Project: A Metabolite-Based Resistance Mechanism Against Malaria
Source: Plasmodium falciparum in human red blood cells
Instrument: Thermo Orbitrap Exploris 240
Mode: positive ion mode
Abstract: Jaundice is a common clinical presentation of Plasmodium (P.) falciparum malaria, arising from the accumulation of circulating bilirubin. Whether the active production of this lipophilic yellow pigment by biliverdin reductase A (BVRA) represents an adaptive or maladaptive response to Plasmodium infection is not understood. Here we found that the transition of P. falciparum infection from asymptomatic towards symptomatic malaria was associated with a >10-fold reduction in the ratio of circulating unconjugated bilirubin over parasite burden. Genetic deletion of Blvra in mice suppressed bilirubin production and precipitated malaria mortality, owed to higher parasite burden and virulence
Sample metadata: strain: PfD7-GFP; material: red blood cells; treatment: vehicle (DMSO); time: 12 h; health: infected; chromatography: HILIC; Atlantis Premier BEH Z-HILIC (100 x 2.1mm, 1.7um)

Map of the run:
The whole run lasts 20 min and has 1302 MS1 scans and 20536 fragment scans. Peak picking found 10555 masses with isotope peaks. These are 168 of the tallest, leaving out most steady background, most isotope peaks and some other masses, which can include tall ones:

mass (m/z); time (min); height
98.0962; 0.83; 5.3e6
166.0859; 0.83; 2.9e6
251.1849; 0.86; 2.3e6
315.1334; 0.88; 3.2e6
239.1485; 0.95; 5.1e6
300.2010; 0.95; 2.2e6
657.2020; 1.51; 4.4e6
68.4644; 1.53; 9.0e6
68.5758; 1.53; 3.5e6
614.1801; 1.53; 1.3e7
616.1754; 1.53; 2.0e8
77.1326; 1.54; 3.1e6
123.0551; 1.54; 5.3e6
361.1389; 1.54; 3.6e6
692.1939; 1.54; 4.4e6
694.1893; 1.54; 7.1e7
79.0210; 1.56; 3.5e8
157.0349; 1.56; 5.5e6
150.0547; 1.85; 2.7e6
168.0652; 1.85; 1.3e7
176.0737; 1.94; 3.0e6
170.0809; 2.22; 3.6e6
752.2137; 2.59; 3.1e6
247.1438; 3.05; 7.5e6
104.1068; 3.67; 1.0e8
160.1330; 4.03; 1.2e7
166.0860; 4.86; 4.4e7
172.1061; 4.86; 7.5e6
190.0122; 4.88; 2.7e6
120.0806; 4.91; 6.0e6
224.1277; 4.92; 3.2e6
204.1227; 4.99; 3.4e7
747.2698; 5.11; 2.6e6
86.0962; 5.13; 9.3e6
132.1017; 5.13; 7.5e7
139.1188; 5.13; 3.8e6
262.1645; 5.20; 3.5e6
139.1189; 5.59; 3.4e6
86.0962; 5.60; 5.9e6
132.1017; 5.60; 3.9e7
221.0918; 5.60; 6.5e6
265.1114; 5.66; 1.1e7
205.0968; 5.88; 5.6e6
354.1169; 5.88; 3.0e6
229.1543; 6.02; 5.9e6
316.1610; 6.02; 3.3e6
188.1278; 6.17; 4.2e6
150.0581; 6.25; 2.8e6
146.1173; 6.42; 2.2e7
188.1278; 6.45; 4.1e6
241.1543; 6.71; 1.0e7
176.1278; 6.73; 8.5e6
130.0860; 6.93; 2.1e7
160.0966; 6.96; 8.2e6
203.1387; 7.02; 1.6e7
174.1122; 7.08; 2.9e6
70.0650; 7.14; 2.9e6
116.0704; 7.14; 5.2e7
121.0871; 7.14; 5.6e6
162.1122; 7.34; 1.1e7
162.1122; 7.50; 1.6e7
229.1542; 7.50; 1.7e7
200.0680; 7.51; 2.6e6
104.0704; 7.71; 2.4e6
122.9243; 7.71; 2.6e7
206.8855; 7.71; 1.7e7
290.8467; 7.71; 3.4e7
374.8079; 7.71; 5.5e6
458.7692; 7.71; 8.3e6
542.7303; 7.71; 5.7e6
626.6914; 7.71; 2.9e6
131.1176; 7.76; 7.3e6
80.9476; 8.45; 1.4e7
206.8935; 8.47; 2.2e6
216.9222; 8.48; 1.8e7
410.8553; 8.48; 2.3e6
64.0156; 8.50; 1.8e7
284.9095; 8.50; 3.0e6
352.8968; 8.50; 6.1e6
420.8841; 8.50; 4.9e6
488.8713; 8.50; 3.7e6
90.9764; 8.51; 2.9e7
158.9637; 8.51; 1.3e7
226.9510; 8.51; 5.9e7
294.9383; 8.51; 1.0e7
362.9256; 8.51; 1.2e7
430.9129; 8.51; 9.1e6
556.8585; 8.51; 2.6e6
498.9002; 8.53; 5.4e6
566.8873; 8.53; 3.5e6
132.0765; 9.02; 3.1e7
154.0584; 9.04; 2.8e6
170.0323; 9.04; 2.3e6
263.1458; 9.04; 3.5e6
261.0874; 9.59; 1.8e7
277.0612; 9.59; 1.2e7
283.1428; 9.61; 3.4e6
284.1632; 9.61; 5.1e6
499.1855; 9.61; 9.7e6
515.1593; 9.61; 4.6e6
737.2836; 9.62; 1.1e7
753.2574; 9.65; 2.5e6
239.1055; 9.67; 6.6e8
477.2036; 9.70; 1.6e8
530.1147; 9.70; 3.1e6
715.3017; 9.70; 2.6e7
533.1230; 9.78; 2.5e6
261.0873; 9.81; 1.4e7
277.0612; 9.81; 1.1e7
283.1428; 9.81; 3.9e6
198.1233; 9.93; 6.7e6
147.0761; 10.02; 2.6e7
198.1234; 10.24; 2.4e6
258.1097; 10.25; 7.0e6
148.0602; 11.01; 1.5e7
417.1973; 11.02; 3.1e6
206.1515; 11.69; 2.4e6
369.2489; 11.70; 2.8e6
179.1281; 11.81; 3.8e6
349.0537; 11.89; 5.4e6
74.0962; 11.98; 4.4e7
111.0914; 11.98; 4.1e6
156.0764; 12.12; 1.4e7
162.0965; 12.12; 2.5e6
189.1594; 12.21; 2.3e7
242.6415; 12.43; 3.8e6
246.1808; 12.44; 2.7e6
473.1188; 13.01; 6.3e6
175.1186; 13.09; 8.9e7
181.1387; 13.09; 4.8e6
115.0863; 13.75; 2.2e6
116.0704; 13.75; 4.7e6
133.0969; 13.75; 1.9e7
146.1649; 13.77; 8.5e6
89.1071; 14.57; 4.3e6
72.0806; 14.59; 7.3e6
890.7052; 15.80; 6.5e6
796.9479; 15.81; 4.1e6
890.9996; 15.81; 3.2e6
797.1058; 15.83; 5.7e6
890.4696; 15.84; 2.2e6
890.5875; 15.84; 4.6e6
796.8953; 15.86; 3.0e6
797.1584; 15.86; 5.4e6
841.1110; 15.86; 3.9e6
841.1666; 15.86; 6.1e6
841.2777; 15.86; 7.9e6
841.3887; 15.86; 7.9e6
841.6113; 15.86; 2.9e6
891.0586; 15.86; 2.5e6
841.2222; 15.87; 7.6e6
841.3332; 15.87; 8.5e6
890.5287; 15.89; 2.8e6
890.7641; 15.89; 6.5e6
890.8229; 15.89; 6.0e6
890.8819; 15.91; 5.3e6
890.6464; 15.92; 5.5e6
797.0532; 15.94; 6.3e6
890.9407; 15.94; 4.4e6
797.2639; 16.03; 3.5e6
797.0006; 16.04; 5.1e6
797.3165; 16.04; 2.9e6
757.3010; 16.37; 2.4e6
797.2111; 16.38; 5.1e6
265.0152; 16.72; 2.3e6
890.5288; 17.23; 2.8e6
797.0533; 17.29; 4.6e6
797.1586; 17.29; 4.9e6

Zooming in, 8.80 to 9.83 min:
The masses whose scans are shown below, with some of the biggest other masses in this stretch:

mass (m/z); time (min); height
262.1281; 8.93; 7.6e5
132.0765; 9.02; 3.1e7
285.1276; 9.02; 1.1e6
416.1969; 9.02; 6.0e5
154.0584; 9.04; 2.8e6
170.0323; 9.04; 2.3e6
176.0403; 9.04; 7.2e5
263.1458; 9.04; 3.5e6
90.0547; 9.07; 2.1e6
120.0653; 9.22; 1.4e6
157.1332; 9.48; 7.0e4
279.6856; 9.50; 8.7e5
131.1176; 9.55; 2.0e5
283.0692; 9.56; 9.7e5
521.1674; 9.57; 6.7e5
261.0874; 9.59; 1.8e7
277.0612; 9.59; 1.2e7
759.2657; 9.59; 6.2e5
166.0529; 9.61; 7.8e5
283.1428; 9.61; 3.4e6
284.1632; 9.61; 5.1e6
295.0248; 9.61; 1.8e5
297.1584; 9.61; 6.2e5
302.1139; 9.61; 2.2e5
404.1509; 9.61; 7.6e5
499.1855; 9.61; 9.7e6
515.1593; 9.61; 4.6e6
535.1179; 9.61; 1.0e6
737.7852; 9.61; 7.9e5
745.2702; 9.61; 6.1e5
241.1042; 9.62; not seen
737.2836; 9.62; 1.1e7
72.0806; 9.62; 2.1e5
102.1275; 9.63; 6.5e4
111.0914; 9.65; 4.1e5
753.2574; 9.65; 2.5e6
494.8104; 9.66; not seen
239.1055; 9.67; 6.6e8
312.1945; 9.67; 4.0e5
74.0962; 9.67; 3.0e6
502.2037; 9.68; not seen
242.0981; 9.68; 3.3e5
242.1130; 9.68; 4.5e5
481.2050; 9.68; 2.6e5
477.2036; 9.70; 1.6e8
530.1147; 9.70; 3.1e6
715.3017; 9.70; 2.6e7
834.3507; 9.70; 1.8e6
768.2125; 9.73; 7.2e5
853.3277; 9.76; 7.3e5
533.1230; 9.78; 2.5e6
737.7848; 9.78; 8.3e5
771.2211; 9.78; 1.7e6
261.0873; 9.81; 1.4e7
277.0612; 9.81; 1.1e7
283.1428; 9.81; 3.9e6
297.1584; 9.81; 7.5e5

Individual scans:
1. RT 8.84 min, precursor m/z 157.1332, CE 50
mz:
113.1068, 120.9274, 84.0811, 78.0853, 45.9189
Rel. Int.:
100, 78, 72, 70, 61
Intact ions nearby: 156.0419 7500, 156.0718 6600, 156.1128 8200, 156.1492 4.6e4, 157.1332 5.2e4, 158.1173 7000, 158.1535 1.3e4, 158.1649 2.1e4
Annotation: C8H17N2O+; most likely C8H16N2O as [M+H]+. No structure assigned. Much of the strong signal is not assigned to this ion.

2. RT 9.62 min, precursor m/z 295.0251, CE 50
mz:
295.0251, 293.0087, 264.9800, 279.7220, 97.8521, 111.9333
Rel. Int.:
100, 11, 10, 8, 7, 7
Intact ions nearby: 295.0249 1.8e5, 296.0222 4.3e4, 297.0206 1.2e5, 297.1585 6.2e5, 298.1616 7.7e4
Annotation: Reads as inorganic or metal-containing ion. (p = 0.65)

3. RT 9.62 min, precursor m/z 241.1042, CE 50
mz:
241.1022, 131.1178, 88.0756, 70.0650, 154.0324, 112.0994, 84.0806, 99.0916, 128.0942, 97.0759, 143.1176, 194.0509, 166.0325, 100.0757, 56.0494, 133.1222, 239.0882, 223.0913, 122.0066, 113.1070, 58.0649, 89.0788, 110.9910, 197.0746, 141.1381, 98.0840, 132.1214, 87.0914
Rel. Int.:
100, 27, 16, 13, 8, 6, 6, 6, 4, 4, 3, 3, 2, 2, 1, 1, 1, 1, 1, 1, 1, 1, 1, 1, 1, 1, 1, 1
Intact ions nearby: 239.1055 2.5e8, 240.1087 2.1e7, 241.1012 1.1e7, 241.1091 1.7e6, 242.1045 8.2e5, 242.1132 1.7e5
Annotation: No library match. Formula: undetermined. Low-mass fragments fit 133.1222 C7H17O2+, 131.1178 C6H15N2O+, 100.0757 C5H10NO+, 99.0916 C5H11N2+, 97.0759 C5H9N2+, 88.0756 C4H10NO+, 84.0806 C5H10N+, 70.0650 C4H8N+, 56.0494 C3H6N+. Often a marker: 84.0806 (lysine or pipecolate immonium), 70.0650 (proline immonium); isomers are possible.

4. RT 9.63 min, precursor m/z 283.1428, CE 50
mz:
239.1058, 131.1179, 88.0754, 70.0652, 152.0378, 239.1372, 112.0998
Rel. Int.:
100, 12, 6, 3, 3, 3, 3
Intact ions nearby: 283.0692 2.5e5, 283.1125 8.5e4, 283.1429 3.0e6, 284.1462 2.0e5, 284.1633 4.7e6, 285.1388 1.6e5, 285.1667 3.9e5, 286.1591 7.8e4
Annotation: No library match. Tentative formulas, best first: C17H19N2O2+, score 0.45. Low-mass fragments fit 131.1179 C6H15N2O+, 88.0754 C4H10NO+.

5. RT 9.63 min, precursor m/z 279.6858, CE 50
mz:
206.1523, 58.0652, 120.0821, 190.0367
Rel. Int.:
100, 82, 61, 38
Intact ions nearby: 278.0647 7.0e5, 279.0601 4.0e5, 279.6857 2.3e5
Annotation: Reads as multiply charged ion. Another ion of the same compound would help confirm this. (p = 0.90)

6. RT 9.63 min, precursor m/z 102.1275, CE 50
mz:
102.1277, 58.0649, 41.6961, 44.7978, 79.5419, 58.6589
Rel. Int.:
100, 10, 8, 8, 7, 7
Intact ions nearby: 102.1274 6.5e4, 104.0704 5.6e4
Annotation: The ion is C6H16N+. A better scan would help confirm this.

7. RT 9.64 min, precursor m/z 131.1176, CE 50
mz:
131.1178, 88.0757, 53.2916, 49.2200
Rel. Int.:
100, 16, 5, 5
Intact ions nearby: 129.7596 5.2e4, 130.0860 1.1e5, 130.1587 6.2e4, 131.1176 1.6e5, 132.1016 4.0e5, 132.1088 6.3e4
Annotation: C6H15N2O+; most likely C6H14N2O as [M+H]+. No structure assigned. A better scan would help confirm this. (p = 0.83).
Peak formulas, by exact mass:
  88.0757 = C4H10NO+ (loss of C2H5N)
  131.1178 = precursor

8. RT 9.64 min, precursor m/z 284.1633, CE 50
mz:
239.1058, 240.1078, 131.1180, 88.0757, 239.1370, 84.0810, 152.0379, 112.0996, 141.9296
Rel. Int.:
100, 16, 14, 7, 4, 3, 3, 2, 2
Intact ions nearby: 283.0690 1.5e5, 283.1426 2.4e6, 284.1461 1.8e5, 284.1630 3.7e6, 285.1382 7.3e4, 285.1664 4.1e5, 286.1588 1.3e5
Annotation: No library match. Tentative formulas, best first: C10H26N3O4S+, score 0.75; C18H22NO2+, score 0.25. If right, neutral C10H25N3O4S, [M+H]+. If C10H26N3O4S+: peaks explained: 239.1058 C8H19N2O4S+, 131.1180 C6H15N2O+, 88.0757 C4H10NO+. Mass differences fit C2H7N to 239.1058.

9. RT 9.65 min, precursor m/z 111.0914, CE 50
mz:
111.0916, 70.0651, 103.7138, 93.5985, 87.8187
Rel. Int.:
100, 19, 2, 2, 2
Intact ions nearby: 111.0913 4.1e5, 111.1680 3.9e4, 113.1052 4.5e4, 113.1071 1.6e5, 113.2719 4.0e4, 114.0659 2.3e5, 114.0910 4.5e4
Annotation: The ion is C6H11N2+. A better scan would help confirm this. (p = 0.98).
Peak formulas, by exact mass:
  70.0651 = C4H8N+ (loss of C2H3N)
  111.0916 = precursor

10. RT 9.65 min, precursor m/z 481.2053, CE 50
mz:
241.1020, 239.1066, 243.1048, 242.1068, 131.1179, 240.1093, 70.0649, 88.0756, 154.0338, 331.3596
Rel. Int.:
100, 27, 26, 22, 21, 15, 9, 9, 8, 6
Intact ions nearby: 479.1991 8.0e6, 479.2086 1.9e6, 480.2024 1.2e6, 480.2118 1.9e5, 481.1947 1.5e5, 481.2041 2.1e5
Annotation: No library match. Formula: undetermined. Low-mass fragments fit 131.1179 C6H15N2O+, 88.0756 C4H10NO+, 70.0649 C4H8N+.

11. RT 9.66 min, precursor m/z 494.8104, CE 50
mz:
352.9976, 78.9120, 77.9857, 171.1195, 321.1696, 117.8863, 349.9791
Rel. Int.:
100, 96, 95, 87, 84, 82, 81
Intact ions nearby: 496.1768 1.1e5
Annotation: Reads as inorganic or metal-containing ion. A better scan would help confirm this. (p = 0.78)

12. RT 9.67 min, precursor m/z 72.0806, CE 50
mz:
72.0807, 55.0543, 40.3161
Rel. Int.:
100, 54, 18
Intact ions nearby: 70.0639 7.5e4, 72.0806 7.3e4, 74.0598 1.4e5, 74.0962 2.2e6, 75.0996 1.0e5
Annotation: The ion is C4H10N+. A better scan would help confirm this. (p = 0.98).
Peak formulas, by exact mass:
  55.0543 = C4H7+ (loss of NH3)
  72.0807 = precursor

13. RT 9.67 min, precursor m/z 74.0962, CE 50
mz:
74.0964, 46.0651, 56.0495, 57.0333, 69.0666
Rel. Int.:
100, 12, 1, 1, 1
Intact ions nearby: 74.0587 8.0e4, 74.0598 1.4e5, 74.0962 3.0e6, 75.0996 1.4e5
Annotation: The ion is C4H12N+. (p = 1.00). Class: Organonitrogen compounds.
Peak formulas, by exact mass:
  46.0651 = C2H8N+ (loss of C2H4)
  74.0964 = precursor

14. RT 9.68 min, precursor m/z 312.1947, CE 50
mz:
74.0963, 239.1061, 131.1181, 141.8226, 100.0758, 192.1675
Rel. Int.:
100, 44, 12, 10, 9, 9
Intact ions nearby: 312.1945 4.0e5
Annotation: Tentative composition C20H26NO2+. A better scan would help confirm this. (p = 0.88).
Structure candidates for C20H25NO2 [M+H]+, most likely first:
  0.12 4-(diethylamino)-2,2-diphenylbutanoic acid, CCN(CC)CCC(C(=O)O)(c1ccccc1)c1ccccc1
  0.88 something else
Peak formulas, by exact mass:
  74.0963 = C4H12N+
  100.0758 = C5H10NO+
  239.1061 = C16H15O2+ (loss of C4H11N)

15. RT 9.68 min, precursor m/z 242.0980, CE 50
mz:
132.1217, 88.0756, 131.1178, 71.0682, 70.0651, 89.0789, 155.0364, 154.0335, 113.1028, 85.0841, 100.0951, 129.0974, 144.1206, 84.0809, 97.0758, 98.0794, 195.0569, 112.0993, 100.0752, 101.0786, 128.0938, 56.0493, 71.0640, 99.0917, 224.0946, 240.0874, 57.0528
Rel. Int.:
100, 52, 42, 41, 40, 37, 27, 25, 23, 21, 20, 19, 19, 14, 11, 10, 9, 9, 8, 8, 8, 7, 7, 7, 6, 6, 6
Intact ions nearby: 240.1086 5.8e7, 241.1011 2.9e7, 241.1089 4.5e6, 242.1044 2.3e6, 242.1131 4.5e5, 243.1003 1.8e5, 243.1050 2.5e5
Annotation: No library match. Formula: undetermined. Low-mass fragments fit 100.0752 C5H10NO+, 88.0756 C4H10NO+, 84.0809 C5H10N+, 70.0651 C4H8N+, 56.0493 C3H6N+. Often a marker: 70.0651 (proline immonium); isomers are possible. The spectrum may be mixed.

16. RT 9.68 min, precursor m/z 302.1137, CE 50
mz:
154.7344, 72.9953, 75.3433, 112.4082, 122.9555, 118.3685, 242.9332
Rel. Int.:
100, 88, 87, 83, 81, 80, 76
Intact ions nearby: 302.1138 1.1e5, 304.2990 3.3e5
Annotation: Tentative composition C10H21N3NaO4S+. Another ion of the same compound would help confirm this. Much of the strong signal is not assigned to this ion.

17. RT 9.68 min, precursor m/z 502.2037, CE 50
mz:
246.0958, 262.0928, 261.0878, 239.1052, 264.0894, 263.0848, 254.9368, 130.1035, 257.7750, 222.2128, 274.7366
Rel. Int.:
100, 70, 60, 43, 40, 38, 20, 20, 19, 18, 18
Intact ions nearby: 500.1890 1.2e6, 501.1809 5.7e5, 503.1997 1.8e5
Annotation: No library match. Formula: undetermined.

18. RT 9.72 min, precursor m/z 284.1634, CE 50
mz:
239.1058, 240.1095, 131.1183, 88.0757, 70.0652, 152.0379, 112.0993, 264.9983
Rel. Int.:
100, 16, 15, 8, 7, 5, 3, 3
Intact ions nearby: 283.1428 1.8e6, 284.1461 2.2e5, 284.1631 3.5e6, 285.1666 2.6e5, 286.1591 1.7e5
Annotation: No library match. Tentative formulas, best first: C10H26N3O4S+, score 0.57; C18H22NO2+, score 0.29. If right, neutral C10H25N3O4S, [M+H]+. If C10H26N3O4S+: fragments: 239.1058 C8H19N2O4S+, 152.0379 C4H10NO3S+, 131.1183 C6H15N2O+, 88.0757 C4H10NO+, 70.0652 C4H8N+. Mass differences fit C2H7N to 239.1058.

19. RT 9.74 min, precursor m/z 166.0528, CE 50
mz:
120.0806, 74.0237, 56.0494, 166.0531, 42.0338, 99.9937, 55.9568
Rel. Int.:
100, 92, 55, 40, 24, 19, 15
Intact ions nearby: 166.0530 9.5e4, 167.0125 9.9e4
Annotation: Likely Methionine sulfoxide, C[S+]([O-])CCC(N)C(=O)O (C5H11NO3S, [M+H]+). (p = 0.83). Class: Carboxylic acids and derivatives.
Structure candidates for C5H11NO3S [M+H]+, most likely first:
  0.83 Methionine sulfoxide, C[S+]([O-])CCC(N)C(=O)O
  0.17 something else
Peak formulas, by exact mass:
  42.0338 = C2H4N+
  56.0494 = C3H6N+
  74.0237 = C2H4NO2+ (loss of C3H8OS)
  166.0531 = precursor

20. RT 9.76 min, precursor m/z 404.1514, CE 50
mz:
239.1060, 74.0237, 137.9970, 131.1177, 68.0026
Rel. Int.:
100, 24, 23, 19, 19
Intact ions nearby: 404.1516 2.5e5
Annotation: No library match. Formula: undetermined. Low-mass fragments fit 131.1177 C6H15N2O+, 74.0237 C2H4NO2+.

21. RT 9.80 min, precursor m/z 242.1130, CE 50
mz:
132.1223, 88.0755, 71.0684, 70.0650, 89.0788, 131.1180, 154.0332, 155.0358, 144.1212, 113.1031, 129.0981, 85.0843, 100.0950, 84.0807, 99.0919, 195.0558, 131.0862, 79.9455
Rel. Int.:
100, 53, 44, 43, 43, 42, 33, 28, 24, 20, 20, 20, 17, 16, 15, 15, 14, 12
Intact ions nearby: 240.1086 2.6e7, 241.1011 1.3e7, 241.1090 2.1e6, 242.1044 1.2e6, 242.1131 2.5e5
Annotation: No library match. Formula: undetermined. Low-mass fragments fit 131.1180 C6H15N2O+, 99.0919 C5H11N2+, 88.0755 C4H10NO+, 84.0807 C5H10N+, 70.0650 C4H8N+. Often a marker: 84.0807 (lysine or pipecolate immonium), 70.0650 (proline immonium); isomers are possible. The spectrum may be mixed.

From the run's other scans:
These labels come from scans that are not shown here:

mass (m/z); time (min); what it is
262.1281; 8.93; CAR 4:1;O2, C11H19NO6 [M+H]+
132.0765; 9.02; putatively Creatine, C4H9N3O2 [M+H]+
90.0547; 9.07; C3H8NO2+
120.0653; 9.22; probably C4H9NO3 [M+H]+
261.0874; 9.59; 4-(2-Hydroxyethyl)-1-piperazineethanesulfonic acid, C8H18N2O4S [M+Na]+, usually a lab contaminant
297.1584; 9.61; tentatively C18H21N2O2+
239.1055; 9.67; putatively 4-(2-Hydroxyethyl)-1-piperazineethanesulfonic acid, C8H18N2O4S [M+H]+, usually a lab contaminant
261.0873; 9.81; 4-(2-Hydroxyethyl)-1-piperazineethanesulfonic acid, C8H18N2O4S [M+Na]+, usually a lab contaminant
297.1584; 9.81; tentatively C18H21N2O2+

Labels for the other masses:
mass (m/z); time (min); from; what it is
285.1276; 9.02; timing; probably [2M+Na]+ of the molecule that gives 132.0765 (putatively Creatine)
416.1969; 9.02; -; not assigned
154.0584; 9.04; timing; probably [M+Na]+ of the molecule that gives 132.0765 (putatively Creatine)
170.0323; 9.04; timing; probably [M+K]+ of the molecule that gives 132.0765 (putatively Creatine)
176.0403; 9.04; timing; probably [M+2Na-H]+ of the molecule that gives 132.0765 (putatively Creatine)
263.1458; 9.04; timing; probably [2M+H]+ of the molecule that gives 132.0765 (putatively Creatine)
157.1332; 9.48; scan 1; probably C8H16N2O [M+H]+ (the spectrum may be mixed)
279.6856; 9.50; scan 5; probably a multiply charged ion
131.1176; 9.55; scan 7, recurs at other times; probably C6H14N2O [M+H]+ (perhaps background, or a peak's tail)
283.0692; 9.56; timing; probably [M+2Na-H]+ of the molecule that gives 261.0874 (C8H18N2O4S), usually a lab contaminant
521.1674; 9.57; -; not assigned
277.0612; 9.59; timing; probably [M+K]+ of the molecule that gives 261.0874 (C8H18N2O4S), usually a lab contaminant
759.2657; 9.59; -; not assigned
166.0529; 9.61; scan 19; likely Methionine sulfoxide, C5H11NO3S [M+H]+
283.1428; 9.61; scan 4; not assigned
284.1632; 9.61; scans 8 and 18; not assigned
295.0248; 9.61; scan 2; probably an inorganic or metal-containing ion
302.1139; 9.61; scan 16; tentatively C10H21N3NaO4S+ (the spectrum may be mixed)
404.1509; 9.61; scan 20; not assigned
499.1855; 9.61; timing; probably [2M+Na]+ of the molecule that gives 261.0874 (C8H18N2O4S), usually a lab contaminant
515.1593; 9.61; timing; probably [2M+K]+ of the molecule that gives 261.0874 (C8H18N2O4S), usually a lab contaminant
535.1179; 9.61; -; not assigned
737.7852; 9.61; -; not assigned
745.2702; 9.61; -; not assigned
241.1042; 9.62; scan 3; not assigned
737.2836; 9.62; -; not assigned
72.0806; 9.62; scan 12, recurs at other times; probably C4H10N+ (perhaps background, or a peak's tail)
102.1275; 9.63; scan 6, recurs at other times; probably C6H16N+ (perhaps background, or a peak's tail)
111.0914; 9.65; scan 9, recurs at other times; probably C6H11N2+ (perhaps background, or a peak's tail)
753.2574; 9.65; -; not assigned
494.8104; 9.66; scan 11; probably an inorganic or metal-containing ion (not in the survey scan, so doubtful)
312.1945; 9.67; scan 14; tentatively C20H26NO2+
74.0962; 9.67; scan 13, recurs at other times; C4H12N+ (perhaps background, or a peak's tail)
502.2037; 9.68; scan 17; not assigned
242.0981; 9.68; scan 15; not assigned
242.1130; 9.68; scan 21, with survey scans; probably an isotope peak of 239.1055
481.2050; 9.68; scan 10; not assigned
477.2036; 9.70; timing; probably [2M+H]+ of the molecule that gives 239.1055 (C8H18N2O4S), usually a lab contaminant
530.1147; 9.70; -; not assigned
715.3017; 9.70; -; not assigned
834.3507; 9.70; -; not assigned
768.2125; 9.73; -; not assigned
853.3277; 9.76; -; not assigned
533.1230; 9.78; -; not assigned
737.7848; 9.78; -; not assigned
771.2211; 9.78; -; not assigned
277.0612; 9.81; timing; probably [M+K]+ of the molecule that gives 261.0873 (C8H18N2O4S), usually a lab contaminant
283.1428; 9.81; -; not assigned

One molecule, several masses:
- At 9.02 min, 6 masses probably come from one molecule, putatively Creatine (C4H9N3O2): 132.0765 [M+H]+, 154.0584 [M+Na]+, 170.0323 [M+K]+, 176.0403 [M+2Na-H]+, 263.1458 [2M+H]+ and 285.1276 [2M+Na]+.
- At 9.59 min, 5 masses probably come from one molecule, 4-(2-Hydroxyethyl)-1-piperazineethanesulfonic acid (C8H18N2O4S), usually a lab contaminant: 261.0874 [M+Na]+, 277.0612 [M+K]+, 283.0692 [M+2Na-H]+, 499.1855 [2M+Na]+ and 515.1593 [2M+K]+.
- At 9.67 min, 2 masses probably come from one molecule, putatively 4-(2-Hydroxyethyl)-1-piperazineethanesulfonic acid (C8H18N2O4S), usually a lab contaminant: 239.1055 [M+H]+ and 477.2036 [2M+H]+.
- At 9.81 min, 2 masses probably come from one molecule, 4-(2-Hydroxyethyl)-1-piperazineethanesulfonic acid (C8H18N2O4S), usually a lab contaminant: 261.0873 [M+Na]+ and 277.0612 [M+K]+.